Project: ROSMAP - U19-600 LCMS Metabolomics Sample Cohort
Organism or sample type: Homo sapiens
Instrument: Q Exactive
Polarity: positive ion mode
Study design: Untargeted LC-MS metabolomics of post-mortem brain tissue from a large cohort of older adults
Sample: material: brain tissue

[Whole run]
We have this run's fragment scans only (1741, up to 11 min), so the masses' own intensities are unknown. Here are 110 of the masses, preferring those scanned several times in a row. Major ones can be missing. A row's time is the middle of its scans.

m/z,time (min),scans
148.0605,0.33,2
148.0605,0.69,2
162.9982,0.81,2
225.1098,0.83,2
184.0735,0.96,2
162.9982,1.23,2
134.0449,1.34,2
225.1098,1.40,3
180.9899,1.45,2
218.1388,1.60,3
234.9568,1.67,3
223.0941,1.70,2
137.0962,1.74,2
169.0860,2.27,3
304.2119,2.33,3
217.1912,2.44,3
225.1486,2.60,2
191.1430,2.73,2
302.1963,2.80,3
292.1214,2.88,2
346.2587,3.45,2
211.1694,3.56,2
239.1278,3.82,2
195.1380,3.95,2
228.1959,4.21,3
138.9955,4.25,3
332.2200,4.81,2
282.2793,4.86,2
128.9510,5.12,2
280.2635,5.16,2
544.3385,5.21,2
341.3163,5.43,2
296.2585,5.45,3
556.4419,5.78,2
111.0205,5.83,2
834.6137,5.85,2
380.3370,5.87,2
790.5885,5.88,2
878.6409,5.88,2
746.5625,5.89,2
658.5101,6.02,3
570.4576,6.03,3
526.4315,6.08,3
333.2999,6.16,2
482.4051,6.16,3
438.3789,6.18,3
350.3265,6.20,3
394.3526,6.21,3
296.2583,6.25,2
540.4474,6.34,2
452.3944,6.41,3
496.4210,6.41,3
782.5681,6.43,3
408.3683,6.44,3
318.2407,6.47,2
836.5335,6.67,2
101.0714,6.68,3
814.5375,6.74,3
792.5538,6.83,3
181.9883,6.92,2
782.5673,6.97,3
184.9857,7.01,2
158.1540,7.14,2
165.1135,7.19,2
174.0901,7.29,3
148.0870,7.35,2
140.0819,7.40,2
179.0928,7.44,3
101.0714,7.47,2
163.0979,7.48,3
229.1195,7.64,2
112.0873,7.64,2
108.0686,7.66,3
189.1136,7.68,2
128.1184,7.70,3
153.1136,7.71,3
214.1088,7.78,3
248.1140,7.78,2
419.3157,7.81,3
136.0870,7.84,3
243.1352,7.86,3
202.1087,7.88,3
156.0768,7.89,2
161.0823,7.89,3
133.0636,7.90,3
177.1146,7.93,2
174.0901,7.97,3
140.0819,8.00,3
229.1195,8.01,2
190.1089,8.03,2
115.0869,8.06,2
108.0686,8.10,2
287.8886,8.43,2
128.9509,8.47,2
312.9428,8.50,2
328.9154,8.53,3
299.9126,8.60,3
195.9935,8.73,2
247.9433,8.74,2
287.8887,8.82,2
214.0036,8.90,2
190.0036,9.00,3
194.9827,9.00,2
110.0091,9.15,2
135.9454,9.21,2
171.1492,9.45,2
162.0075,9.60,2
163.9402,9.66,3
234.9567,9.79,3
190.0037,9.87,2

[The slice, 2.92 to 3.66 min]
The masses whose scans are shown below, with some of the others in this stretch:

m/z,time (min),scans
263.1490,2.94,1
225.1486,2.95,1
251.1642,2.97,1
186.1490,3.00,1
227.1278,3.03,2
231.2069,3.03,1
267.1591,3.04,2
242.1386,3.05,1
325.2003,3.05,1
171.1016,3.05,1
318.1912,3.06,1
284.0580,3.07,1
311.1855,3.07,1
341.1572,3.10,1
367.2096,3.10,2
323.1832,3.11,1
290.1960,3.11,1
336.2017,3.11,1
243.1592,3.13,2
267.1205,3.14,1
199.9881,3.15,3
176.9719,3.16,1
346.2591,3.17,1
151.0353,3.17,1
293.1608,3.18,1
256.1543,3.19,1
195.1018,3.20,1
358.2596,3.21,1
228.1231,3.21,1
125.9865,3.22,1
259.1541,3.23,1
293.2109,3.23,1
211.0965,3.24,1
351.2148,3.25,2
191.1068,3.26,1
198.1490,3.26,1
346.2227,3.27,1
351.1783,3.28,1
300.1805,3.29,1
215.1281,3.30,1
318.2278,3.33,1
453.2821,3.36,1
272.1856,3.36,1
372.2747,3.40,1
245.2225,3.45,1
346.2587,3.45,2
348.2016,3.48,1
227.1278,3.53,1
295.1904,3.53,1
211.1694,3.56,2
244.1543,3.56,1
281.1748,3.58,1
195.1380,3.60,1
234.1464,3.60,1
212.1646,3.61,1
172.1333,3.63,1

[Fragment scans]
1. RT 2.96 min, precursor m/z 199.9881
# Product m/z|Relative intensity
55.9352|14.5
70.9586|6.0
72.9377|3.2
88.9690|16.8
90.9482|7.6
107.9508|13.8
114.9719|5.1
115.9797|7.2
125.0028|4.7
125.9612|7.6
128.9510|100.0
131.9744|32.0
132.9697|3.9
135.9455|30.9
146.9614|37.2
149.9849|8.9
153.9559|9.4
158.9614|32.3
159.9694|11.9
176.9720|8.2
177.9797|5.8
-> Reads as inorganic or metal-containing ion.

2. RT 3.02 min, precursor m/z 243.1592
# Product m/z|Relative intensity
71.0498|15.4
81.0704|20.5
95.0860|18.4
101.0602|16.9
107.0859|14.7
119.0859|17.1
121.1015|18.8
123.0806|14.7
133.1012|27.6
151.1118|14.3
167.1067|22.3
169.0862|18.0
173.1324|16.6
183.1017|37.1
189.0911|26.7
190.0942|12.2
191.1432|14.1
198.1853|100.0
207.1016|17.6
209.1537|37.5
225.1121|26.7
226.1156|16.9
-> Ion C13H23O4+, likely [M+H]+ of C13H22O4; structure open.
Fragment ions:
- 71.0498 = C4H7O+ loss of C9H16O3
- 81.0704 = C6H9+ loss of C7H14O4
- 95.0860 = C7H11+ loss of C6H12O4
- 101.0602 = C5H9O2+ loss of C8H14O2
- 107.0859 = C8H11+ loss of C5H12O4
- 119.0859 = C9H11+
- 121.1015 = C9H13+ loss of C4H10O4
- 123.0806 = C8H11O+ loss of C5H12O3
- 133.1012 = C10H13+
- 151.1118 = C10H15O+ loss of C3H8O3
- 167.1067 = C10H15O2+ loss of C3H8O2
- 169.0862 = C9H13O3+ loss of C4H10O
- 183.1017 = C10H15O3+ loss of C3H8O

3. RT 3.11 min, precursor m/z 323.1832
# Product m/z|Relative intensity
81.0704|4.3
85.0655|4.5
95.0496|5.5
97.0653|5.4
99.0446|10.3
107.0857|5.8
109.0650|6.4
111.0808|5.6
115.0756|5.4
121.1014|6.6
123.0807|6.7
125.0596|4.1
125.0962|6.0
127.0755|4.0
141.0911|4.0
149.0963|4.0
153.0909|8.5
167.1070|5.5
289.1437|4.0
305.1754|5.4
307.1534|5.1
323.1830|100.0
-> Tentative composition C16H28NaO5+. This ion alone may not settle the call.
Fragment ions:
- 81.0704 = C6H9+
- 85.0655 = C5H9O+
- 95.0496 = C6H7O+
- 97.0653 = C6H9O+
- 99.0446 = C5H7O2+
- 107.0857 = C8H11+
- 109.0650 = C7H9O+
- 111.0808 = C7H11O+
- 115.0756 = C6H11O2+
- 121.1014 = C9H13+
- 123.0807 = C8H11O+
- 125.0596 = C7H9O2+ loss of C9H19NaO3
- 125.0962 = C8H13O+ loss of C8H15NaO4
- 127.0755 = C7H11O2+ loss of C9H17NaO3
- 141.0911 = C8H13O2+ loss of C8H15NaO3
- 149.0963 = C10H13O+
- 153.0909 = C9H13O2+ loss of C7H15NaO3
- 167.1070 = C10H15O2+ loss of C6H13NaO3
- 307.1534 = C15H24NaO5+ loss of CH4
- 323.1830 = C16H28NaO5+ precursor

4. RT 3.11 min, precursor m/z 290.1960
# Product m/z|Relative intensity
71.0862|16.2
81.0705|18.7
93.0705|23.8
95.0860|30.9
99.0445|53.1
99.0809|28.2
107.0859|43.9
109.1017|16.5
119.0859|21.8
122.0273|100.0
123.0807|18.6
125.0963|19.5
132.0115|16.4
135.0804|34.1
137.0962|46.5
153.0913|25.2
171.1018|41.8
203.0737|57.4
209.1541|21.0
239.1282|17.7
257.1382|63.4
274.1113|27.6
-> Tentative composition C14H28NO5+. A better scan would help confirm this.
Fragment ions:
- 71.0862 = C5H11+
- 81.0705 = C6H9+
- 93.0705 = C7H9+
- 95.0860 = C7H11+ loss of C7H17NO5
- 99.0445 = C5H7O2+ loss of C9H21NO3
- 99.0809 = C6H11O+ loss of C8H17NO4
- 107.0859 = C8H11+
- 109.1017 = C8H13+ loss of C6H15NO5
- 119.0859 = C9H11+
- 123.0807 = C8H11O+
- 125.0963 = C8H13O+ loss of C6H15NO4
- 135.0804 = C9H11O+
- 137.0962 = C9H13O+
- 153.0913 = C9H13O2+
- 171.1018 = C9H15O3+ loss of C5H13NO2
- 209.1541 = C13H21O2+

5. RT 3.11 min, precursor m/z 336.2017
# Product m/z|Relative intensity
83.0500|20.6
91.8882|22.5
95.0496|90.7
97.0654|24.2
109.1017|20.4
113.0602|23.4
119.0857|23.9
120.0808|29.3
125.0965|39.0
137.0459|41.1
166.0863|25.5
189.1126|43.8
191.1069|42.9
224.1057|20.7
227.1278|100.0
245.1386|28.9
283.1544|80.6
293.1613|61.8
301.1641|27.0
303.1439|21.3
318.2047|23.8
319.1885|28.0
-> The ion is C15H30NO7+. A better scan would help confirm this.
Fragment ions:
- 83.0500 = C5H7O+
- 95.0496 = C6H7O+
- 97.0654 = C6H9O+
- 109.1017 = C8H13+
- 113.0602 = C6H9O2+
- 119.0857 = C9H11+
- 125.0965 = C8H13O+
- 166.0863 = C9H12NO2+
- 189.1126 = C9H17O4+ loss of C6H13NO3
- 191.1069 = C12H15O2+
- 224.1057 = C12H16O4+•
- 227.1278 = C12H19O4+
- 245.1386 = C12H21O5+ loss of C3H9NO2
- 283.1544 = C15H23O5+ loss of 2 H2O + NH3
- 293.1613 = C13H25O7+ loss of C2H5N

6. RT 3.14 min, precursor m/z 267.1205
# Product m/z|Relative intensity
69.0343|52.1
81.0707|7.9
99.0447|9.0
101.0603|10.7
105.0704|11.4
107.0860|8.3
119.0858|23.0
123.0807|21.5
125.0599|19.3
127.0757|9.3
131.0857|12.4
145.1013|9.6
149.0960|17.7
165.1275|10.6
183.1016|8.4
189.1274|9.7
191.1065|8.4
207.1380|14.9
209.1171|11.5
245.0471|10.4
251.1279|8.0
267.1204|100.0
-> Ion C12H20NaO5+, likely [M+Na]+ of C12H20O5; structure open.
Fragment ions:
- 69.0343 = C4H5O+ loss of C8H15NaO4
- 81.0707 = C6H9+ loss of C6H11NaO5
- 99.0447 = C5H7O2+ loss of C7H13NaO3
- 101.0603 = C5H9O2+ loss of C7H11NaO3
- 105.0704 = C8H9+
- 107.0860 = C8H11+ loss of C4H9NaO5
- 119.0858 = C9H11+
- 123.0807 = C8H11O+ loss of C4H9NaO4
- 125.0599 = C7H9O2+ loss of C5H11NaO3
- 127.0757 = C7H11O2+ loss of C5H9NaO3
- 131.0857 = C10H11+
- 145.1013 = C11H13+
- 149.0960 = C10H13O+
- 165.1275 = C11H17O+ loss of CH3NaO4
- 183.1016 = C10H15O3+ loss of C2H5NaO2
- 191.1065 = C12H15O2+
- 209.1171 = C12H17O3+
- 267.1204 = C12H20NaO5+ precursor

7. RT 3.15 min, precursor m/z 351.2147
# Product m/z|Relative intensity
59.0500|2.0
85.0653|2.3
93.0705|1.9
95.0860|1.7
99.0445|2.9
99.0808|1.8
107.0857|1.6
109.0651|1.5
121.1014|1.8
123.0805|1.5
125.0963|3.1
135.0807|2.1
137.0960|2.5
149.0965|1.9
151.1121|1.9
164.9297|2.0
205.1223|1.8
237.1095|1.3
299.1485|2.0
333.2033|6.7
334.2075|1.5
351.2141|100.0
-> Ion C18H32NaO5+, likely [M+Na]+ of C18H32O5; structure open. This ion alone may not settle the call.
Fragment ions:
- 59.0500 = C3H7O+
- 85.0653 = C5H9O+
- 93.0705 = C7H9+
- 95.0860 = C7H11+
- 99.0445 = C5H7O2+
- 99.0808 = C6H11O+
- 107.0857 = C8H11+
- 109.0651 = C7H9O+
- 121.1014 = C9H13+
- 123.0805 = C8H11O+
- 125.0963 = C8H13O+
- 135.0807 = C9H11O+
- 137.0960 = C9H13O+
- 149.0965 = C10H13O+
- 151.1121 = C10H15O+
- 237.1095 = C11H18NaO4+ loss of C7H14O
- 351.2141 = C18H32NaO5+ precursor

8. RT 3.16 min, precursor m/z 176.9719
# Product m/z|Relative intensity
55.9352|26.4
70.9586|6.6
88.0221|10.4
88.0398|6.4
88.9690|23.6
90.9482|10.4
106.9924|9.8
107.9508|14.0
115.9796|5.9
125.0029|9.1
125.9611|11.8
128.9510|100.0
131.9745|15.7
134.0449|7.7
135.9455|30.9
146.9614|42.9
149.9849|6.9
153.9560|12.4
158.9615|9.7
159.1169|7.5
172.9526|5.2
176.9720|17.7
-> Reads as inorganic or metal-containing ion.

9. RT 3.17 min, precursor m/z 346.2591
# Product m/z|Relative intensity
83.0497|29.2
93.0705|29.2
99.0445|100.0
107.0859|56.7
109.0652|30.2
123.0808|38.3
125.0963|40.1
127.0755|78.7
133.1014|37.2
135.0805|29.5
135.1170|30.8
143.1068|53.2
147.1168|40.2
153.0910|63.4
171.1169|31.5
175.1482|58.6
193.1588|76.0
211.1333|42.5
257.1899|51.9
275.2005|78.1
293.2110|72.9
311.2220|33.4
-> Comes out with scan 7, and the two masses fit one molecule, C18H32O5, as [M+Na]+ there and [M+NH4]+ here. The ion is then C18H36NO5+.
Fragment ions:
- 83.0497 = C5H7O+
- 93.0705 = C7H9+
- 99.0445 = C5H7O2+
- 107.0859 = C8H11+
- 109.0652 = C7H9O+
- 123.0808 = C8H11O+
- 125.0963 = C8H13O+
- 127.0755 = C7H11O2+
- 133.1014 = C10H13+
- 135.0805 = C9H11O+
- 135.1170 = C10H15+
- 143.1068 = C8H15O2+
- 147.1168 = C11H15+
- 153.0910 = C9H13O2+
- 171.1169 = C13H15+
- 175.1482 = C13H19+
- 257.1899 = C18H25O+
- 275.2005 = C18H27O2+
- 311.2220 = C18H31O4+ loss of H2O + NH3

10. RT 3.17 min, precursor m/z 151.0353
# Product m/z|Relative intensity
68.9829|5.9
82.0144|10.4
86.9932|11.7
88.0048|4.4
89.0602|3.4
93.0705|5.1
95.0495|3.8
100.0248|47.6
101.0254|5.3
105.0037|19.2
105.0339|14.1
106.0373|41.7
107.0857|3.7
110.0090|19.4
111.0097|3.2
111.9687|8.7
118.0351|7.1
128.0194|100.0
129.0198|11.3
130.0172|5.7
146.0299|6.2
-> Probably not a sample metabolite as such: magnesium adduct ion, MgC5H7N2O2+.

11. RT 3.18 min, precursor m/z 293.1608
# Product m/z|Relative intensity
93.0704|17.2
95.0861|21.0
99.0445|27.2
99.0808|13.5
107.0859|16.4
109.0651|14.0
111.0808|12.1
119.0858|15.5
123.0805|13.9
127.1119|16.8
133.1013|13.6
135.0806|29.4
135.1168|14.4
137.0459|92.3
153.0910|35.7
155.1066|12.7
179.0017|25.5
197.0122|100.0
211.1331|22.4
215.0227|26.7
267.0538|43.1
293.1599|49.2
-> Tentative composition C14H21N4O3+. The call may need more than this one scan.
Fragment ions:
- 93.0704 = C7H9+
- 95.0861 = C7H11+ loss of C7H10N4O3
- 99.0445 = C5H7O2+ loss of C9H14N4O
- 99.0808 = C6H11O+ loss of C8H10N4O2
- 107.0859 = C8H11+ loss of C6H10N4O3
- 109.0651 = C7H9O+ loss of C7H12N4O2
- 111.0808 = C7H11O+ loss of C7H10N4O2
- 119.0858 = C9H11+ loss of C5H10N4O3
- 123.0805 = C8H11O+ loss of C6H10N4O2
- 127.1119 = C8H15O+ loss of C6H6N4O2
- 133.1013 = C10H13+ loss of C4H8N4O3
- 135.0806 = C9H11O+ loss of C5H10N4O2
- 135.1168 = C10H15+ loss of C4H6N4O3
- 137.0459 = C5H5N4O+ loss of C9H16O2
- 153.0910 = C9H13O2+ loss of C5H8N4O
- 155.1066 = C9H15O2+ loss of C5H6N4O
- 211.1331 = C12H19O3+ loss of C2H2N4
- 293.1599 = C14H21N4O3+ precursor

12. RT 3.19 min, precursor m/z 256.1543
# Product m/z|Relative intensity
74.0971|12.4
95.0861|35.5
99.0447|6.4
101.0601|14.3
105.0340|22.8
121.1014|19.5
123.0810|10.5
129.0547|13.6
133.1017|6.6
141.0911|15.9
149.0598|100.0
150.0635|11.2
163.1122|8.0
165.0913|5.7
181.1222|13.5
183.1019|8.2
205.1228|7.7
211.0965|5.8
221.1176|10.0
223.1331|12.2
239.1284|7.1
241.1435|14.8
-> The ion is C13H22NO4+. Likely class: Benzene and substituted derivatives.
Fragment ions:
- 95.0861 = C7H11+ loss of C6H11NO4
- 99.0447 = C5H7O2+ loss of C8H15NO2
- 101.0601 = C5H9O2+ loss of C8H13NO2
- 105.0340 = C7H5O+
- 121.1014 = C9H13+ loss of C4H9NO4
- 123.0810 = C8H11O+ loss of C5H11NO3
- 129.0547 = C6H9O3+ loss of C7H13NO
- 133.1017 = C10H13+ loss of C3H9NO4
- 141.0911 = C8H13O2+ loss of C5H9NO2
- 163.1122 = C11H15O+ loss of C2H7NO3
- 165.0913 = C10H13O2+ loss of C3H9NO2
- 181.1222 = C11H17O2+ loss of C2H5NO2
- 183.1019 = C10H15O3+ loss of C3H7NO
- 211.0965 = C11H15O4+ loss of C2H7N
- 221.1176 = C13H17O3+ loss of H2O + NH3
- 239.1284 = C13H19O4+ loss of NH3

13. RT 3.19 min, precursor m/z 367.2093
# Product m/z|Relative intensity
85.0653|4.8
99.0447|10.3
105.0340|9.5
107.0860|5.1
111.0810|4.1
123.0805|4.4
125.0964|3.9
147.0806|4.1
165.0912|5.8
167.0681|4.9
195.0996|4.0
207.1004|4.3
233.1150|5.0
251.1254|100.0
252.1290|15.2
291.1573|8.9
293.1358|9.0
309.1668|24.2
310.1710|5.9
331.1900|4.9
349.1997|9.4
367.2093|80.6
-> Probably not a sample metabolite as such: magnesium adduct ion, MgC16H36O5Cl+.

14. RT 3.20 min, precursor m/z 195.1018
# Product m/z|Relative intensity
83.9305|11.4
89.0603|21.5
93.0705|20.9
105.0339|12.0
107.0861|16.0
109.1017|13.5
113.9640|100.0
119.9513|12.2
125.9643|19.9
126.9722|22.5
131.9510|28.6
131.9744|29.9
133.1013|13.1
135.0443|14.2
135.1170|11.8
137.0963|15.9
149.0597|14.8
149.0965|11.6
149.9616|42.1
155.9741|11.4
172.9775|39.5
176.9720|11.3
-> Ion C11H15O3+, likely [M+H]+ of C11H14O3; structure open. Some main peaks are unassigned, so the spectrum may be mixed.

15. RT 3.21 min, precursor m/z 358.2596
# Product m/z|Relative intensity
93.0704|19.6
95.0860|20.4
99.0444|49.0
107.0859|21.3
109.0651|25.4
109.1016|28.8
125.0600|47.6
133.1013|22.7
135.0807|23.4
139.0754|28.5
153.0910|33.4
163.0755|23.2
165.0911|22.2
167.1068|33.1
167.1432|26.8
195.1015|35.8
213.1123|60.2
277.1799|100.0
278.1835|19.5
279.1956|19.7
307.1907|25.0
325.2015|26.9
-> Ion C19H36NO5+, likely [M+NH4]+ of C19H32O5; structure open.
Fragment ions:
- 93.0704 = C7H9+
- 95.0860 = C7H11+
- 99.0444 = C5H7O2+
- 107.0859 = C8H11+
- 109.0651 = C7H9O+
- 109.1016 = C8H13+
- 125.0600 = C7H9O2+
- 133.1013 = C10H13+
- 135.0807 = C9H11O+
- 139.0754 = C8H11O2+
- 153.0910 = C9H13O2+
- 163.0755 = C10H11O2+
- 165.0911 = C10H13O2+
- 167.1068 = C10H15O2+ loss of C9H21NO3
- 167.1432 = C11H19O+ loss of C8H17NO4
- 195.1015 = C11H15O3+
- 213.1123 = C11H17O4+ loss of C8H19NO
- 277.1799 = C17H25O3+
- 279.1956 = C17H27O3+

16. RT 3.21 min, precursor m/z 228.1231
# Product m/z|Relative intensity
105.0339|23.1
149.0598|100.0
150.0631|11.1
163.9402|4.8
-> Likely 2-(2-Hydroxyethoxy)ethyl benzoate, O=C(OCCOCCO)c1ccccc1 (C11H14O4, [M+NH4]+). Likely class: Benzene and substituted derivatives.
Fragment ions:
- 105.0339 = C7H5O+ benzoyl
- 149.0598 = C9H9O2+ (piece *CCOC(=O)c1ccccc1)
Structure candidates for C11H14O4 [M+NH4]+, most likely first:
- 2-(2-Hydroxyethoxy)ethyl benzoate, O=C(OCCOCCO)c1ccccc1: 82%
- none of these: 18%

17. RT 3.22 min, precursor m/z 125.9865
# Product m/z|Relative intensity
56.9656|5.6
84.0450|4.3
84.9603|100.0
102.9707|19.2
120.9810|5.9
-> Probably not a sample metabolite as such: calcium adduct ion, CaC3H4NO2+.

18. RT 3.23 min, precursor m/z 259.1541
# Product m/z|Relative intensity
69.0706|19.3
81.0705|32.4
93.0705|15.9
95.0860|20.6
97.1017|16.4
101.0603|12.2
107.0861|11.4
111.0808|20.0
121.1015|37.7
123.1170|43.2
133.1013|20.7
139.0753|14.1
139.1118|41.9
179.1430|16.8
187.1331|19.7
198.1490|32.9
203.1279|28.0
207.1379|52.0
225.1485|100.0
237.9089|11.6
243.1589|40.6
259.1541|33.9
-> The ion is C13H23O5+.
Fragment ions:
- 69.0706 = C5H9+ loss of C8H14O5
- 81.0705 = C6H9+ loss of C7H14O5
- 93.0705 = C7H9+ loss of C6H14O5
- 95.0860 = C7H11+ loss of C6H12O5
- 97.1017 = C7H13+ loss of C6H10O5
- 101.0603 = C5H9O2+ loss of C8H14O3
- 107.0861 = C8H11+ loss of C5H12O5
- 111.0808 = C7H11O+ loss of C6H12O4
- 121.1015 = C9H13+ loss of C4H10O5
- 123.1170 = C9H15+ loss of C4H8O5
- 133.1013 = C10H13+
- 139.0753 = C8H11O2+ loss of C5H12O3
- 139.1118 = C9H15O+ loss of C4H8O4
- 179.1430 = C12H19O+ loss of CH4O4
- 187.1331 = C10H19O3+ loss of C3H4O2
- 203.1279 = C10H19O4+ loss of C3H4O
- 259.1541 = C13H23O5+ precursor

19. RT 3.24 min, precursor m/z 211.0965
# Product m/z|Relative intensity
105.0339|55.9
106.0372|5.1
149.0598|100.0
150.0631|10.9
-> Comes out with scan 16, and together they fit one molecule, C11H14O4, as [M+NH4]+ there and [M+H]+ here. Likely 2-(2-Hydroxyethoxy)ethyl benzoate, O=C(OCCOCCO)c1ccccc1 (C11H14O4, [M+H]+). Likely class: Benzene and substituted derivatives.
Fragment ions:
- 105.0339 = C7H5O+ benzoyl
- 149.0598 = C9H9O2+ (piece *CCOC(=O)c1ccccc1)
Structure candidates for C11H14O4 [M+H]+, most likely first:
- 2-(2-Hydroxyethoxy)ethyl benzoate, O=C(OCCOCCO)c1ccccc1: 76%
- none of these: 24%

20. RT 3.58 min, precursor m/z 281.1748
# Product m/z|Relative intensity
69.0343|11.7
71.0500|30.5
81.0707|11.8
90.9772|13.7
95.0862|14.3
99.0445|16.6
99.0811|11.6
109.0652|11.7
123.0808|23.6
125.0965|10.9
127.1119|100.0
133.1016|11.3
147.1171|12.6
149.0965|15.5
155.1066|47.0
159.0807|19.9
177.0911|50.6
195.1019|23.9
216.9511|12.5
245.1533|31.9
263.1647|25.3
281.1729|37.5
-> The ion is C16H25O4+.
Fragment ions:
- 69.0343 = C4H5O+
- 71.0500 = C4H7O+
- 81.0707 = C6H9+
- 95.0862 = C7H11+ loss of C9H14O4
- 99.0445 = C5H7O2+ loss of C11H18O2
- 99.0811 = C6H11O+ loss of C10H14O3
- 109.0652 = C7H9O+ loss of C9H16O3
- 123.0808 = C8H11O+ loss of C8H14O3
- 125.0965 = C8H13O+ loss of C8H12O3
- 127.1119 = C8H15O+ loss of C8H10O3
- 133.1016 = C10H13+ loss of C6H12O4
- 147.1171 = C11H15+ loss of C5H10O4
- 149.0965 = C10H13O+ loss of C6H12O3
- 155.1066 = C9H15O2+ loss of C7H10O2
- 177.0911 = C11H13O2+ loss of C5H12O2
- 195.1019 = C11H15O3+ loss of C5H10O
- 263.1647 = C16H23O3+ loss of H2O
- 281.1729 = C16H25O4+ precursor

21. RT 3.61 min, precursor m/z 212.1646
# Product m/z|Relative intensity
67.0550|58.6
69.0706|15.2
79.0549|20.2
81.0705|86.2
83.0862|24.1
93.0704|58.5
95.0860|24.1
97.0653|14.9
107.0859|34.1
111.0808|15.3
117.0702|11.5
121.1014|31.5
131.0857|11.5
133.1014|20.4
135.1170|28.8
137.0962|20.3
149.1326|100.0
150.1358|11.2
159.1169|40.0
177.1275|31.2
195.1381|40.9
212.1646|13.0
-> The ion is C12H22NO2+.
Fragment ions:
- 67.0550 = C5H7+ loss of C7H15NO2
- 69.0706 = C5H9+ loss of C7H13NO2
- 79.0549 = C6H7+ loss of C6H15NO2
- 81.0705 = C6H9+ loss of C6H13NO2
- 83.0862 = C6H11+ loss of C6H11NO2
- 93.0704 = C7H9+ loss of C5H13NO2
- 95.0860 = C7H11+ loss of C5H11NO2
- 97.0653 = C6H9O+ loss of C6H13NO
- 107.0859 = C8H11+ loss of C4H11NO2
- 111.0808 = C7H11O+ loss of C5H11NO
- 117.0702 = C9H9+
- 121.1014 = C9H13+ loss of C3H9NO2
- 131.0857 = C10H11+
- 133.1014 = C10H13+
- 135.1170 = C10H15+ loss of C2H7NO2
- 137.0962 = C9H13O+ loss of C3H9NO
- 149.1326 = C11H17+ loss of CH5NO2
- 159.1169 = C12H15+ loss of 2 H2O + NH3
- 177.1275 = C12H17O+ loss of H2O + NH3
- 195.1381 = C12H19O2+ loss of NH3
- 212.1646 = C12H22NO2+ precursor

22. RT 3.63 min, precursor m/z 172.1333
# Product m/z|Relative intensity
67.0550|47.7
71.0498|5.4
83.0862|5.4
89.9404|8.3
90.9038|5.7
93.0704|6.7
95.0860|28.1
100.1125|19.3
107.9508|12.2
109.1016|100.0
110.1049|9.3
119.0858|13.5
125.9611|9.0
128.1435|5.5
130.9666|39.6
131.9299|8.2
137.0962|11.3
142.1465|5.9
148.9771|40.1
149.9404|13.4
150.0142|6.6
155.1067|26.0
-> Ion C9H18NO2+, likely [M+NH4]+ of C9H14O2; structure open.
Fragment ions:
- 67.0550 = C5H7+ loss of C4H11NO2
- 71.0498 = C4H7O+ loss of C5H11NO
- 83.0862 = C6H11+ loss of C3H7NO2
- 93.0704 = C7H9+
- 95.0860 = C7H11+ loss of C2H7NO2
- 109.1016 = C8H13+ loss of CH5NO2
- 119.0858 = C9H11+ loss of 2 H2O + NH3
- 137.0962 = C9H13O+ loss of H2O + NH3
- 155.1067 = C9H15O2+ loss of NH3

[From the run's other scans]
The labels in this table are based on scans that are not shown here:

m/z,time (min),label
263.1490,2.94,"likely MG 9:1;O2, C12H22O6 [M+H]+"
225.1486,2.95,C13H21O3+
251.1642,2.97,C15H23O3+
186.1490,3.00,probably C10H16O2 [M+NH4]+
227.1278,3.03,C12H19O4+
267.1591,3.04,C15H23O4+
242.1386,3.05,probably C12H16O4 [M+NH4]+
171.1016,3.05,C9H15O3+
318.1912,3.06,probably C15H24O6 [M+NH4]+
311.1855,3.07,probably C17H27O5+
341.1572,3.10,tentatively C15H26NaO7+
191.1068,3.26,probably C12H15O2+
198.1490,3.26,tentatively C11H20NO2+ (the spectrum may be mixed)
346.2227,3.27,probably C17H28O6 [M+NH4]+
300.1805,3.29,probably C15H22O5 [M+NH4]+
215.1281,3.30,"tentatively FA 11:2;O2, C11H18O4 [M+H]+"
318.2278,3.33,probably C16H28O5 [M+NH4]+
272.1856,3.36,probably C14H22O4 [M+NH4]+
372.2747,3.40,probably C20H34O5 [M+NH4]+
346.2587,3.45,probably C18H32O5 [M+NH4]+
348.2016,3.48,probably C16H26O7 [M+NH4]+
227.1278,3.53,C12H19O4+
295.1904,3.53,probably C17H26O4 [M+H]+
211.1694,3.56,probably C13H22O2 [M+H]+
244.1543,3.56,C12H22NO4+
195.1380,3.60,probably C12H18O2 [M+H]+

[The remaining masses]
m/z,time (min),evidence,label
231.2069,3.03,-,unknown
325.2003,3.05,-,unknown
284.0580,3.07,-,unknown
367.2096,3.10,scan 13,probably a magnesium adduct ion
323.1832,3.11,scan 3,tentatively C16H28NaO5+
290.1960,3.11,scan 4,tentatively C14H28NO5+
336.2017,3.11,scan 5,probably C15H30NO7+
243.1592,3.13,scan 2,probably C13H22O4 [M+H]+
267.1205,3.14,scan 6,probably C12H20O5 [M+Na]+
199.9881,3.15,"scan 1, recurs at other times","probably an inorganic or metal-containing ion (perhaps background, or a peak's tail)"
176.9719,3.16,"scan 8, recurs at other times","probably an inorganic or metal-containing ion (perhaps background, or a peak's tail)"
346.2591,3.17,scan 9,probably C18H32O5 [M+NH4]+
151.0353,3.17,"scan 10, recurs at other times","probably a magnesium adduct ion (perhaps background, or a peak's tail)"
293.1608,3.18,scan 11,tentatively C14H21N4O3+
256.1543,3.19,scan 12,C13H22NO4+
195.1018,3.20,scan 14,probably C11H14O3 [M+H]+ (the spectrum may be mixed)
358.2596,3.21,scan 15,probably C19H32O5 [M+NH4]+
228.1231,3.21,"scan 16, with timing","probably [M+NH4]+ of the molecule that gives 211.0965 (likely 2-(2-Hydroxyethoxy)ethyl benzoate), usually a lab contaminant"
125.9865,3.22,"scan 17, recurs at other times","probably a calcium adduct ion (perhaps background, or a peak's tail)"
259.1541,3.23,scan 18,C13H23O5+
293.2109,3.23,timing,probably [M+H-2H2O]+ of the molecule that gives 346.2591 (C18H32O5)
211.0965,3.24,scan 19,"likely 2-(2-Hydroxyethoxy)ethyl benzoate, C11H14O4 [M+H]+, usually a lab contaminant"
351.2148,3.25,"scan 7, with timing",probably [M+Na]+ of the molecule that gives 346.2591 (C18H32O5)
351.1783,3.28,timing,probably [M+Na]+ of the molecule that gives 346.2227 (C17H28O6)
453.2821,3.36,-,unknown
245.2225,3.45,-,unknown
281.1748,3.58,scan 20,C16H25O4+
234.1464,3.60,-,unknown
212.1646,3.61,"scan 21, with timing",probably [M+NH4]+ of the molecule that gives 195.1380 (C12H18O2)
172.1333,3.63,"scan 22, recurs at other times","probably C9H14O2 [M+NH4]+ (perhaps background, or a peak's tail)"

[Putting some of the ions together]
- At 3.17 min, 3 masses probably come from one molecule, C18H32O5: 346.2591 [M+NH4]+, 351.2148 [M+Na]+ and 293.2109 [M+H-2H2O]+.
- At 3.24 min, 2 masses probably come from one molecule, likely 2-(2-Hydroxyethoxy)ethyl benzoate (C11H14O4), usually a lab contaminant: 211.0965 [M+H]+ and 228.1231 [M+NH4]+.
- At 3.27 min, 2 masses probably come from one molecule, C17H28O6: 346.2227 [M+NH4]+ and 351.1783 [M+Na]+.
- At 3.60 min, 2 masses probably come from one molecule, C12H18O2: 195.1380 [M+H]+ and 212.1646 [M+NH4]+.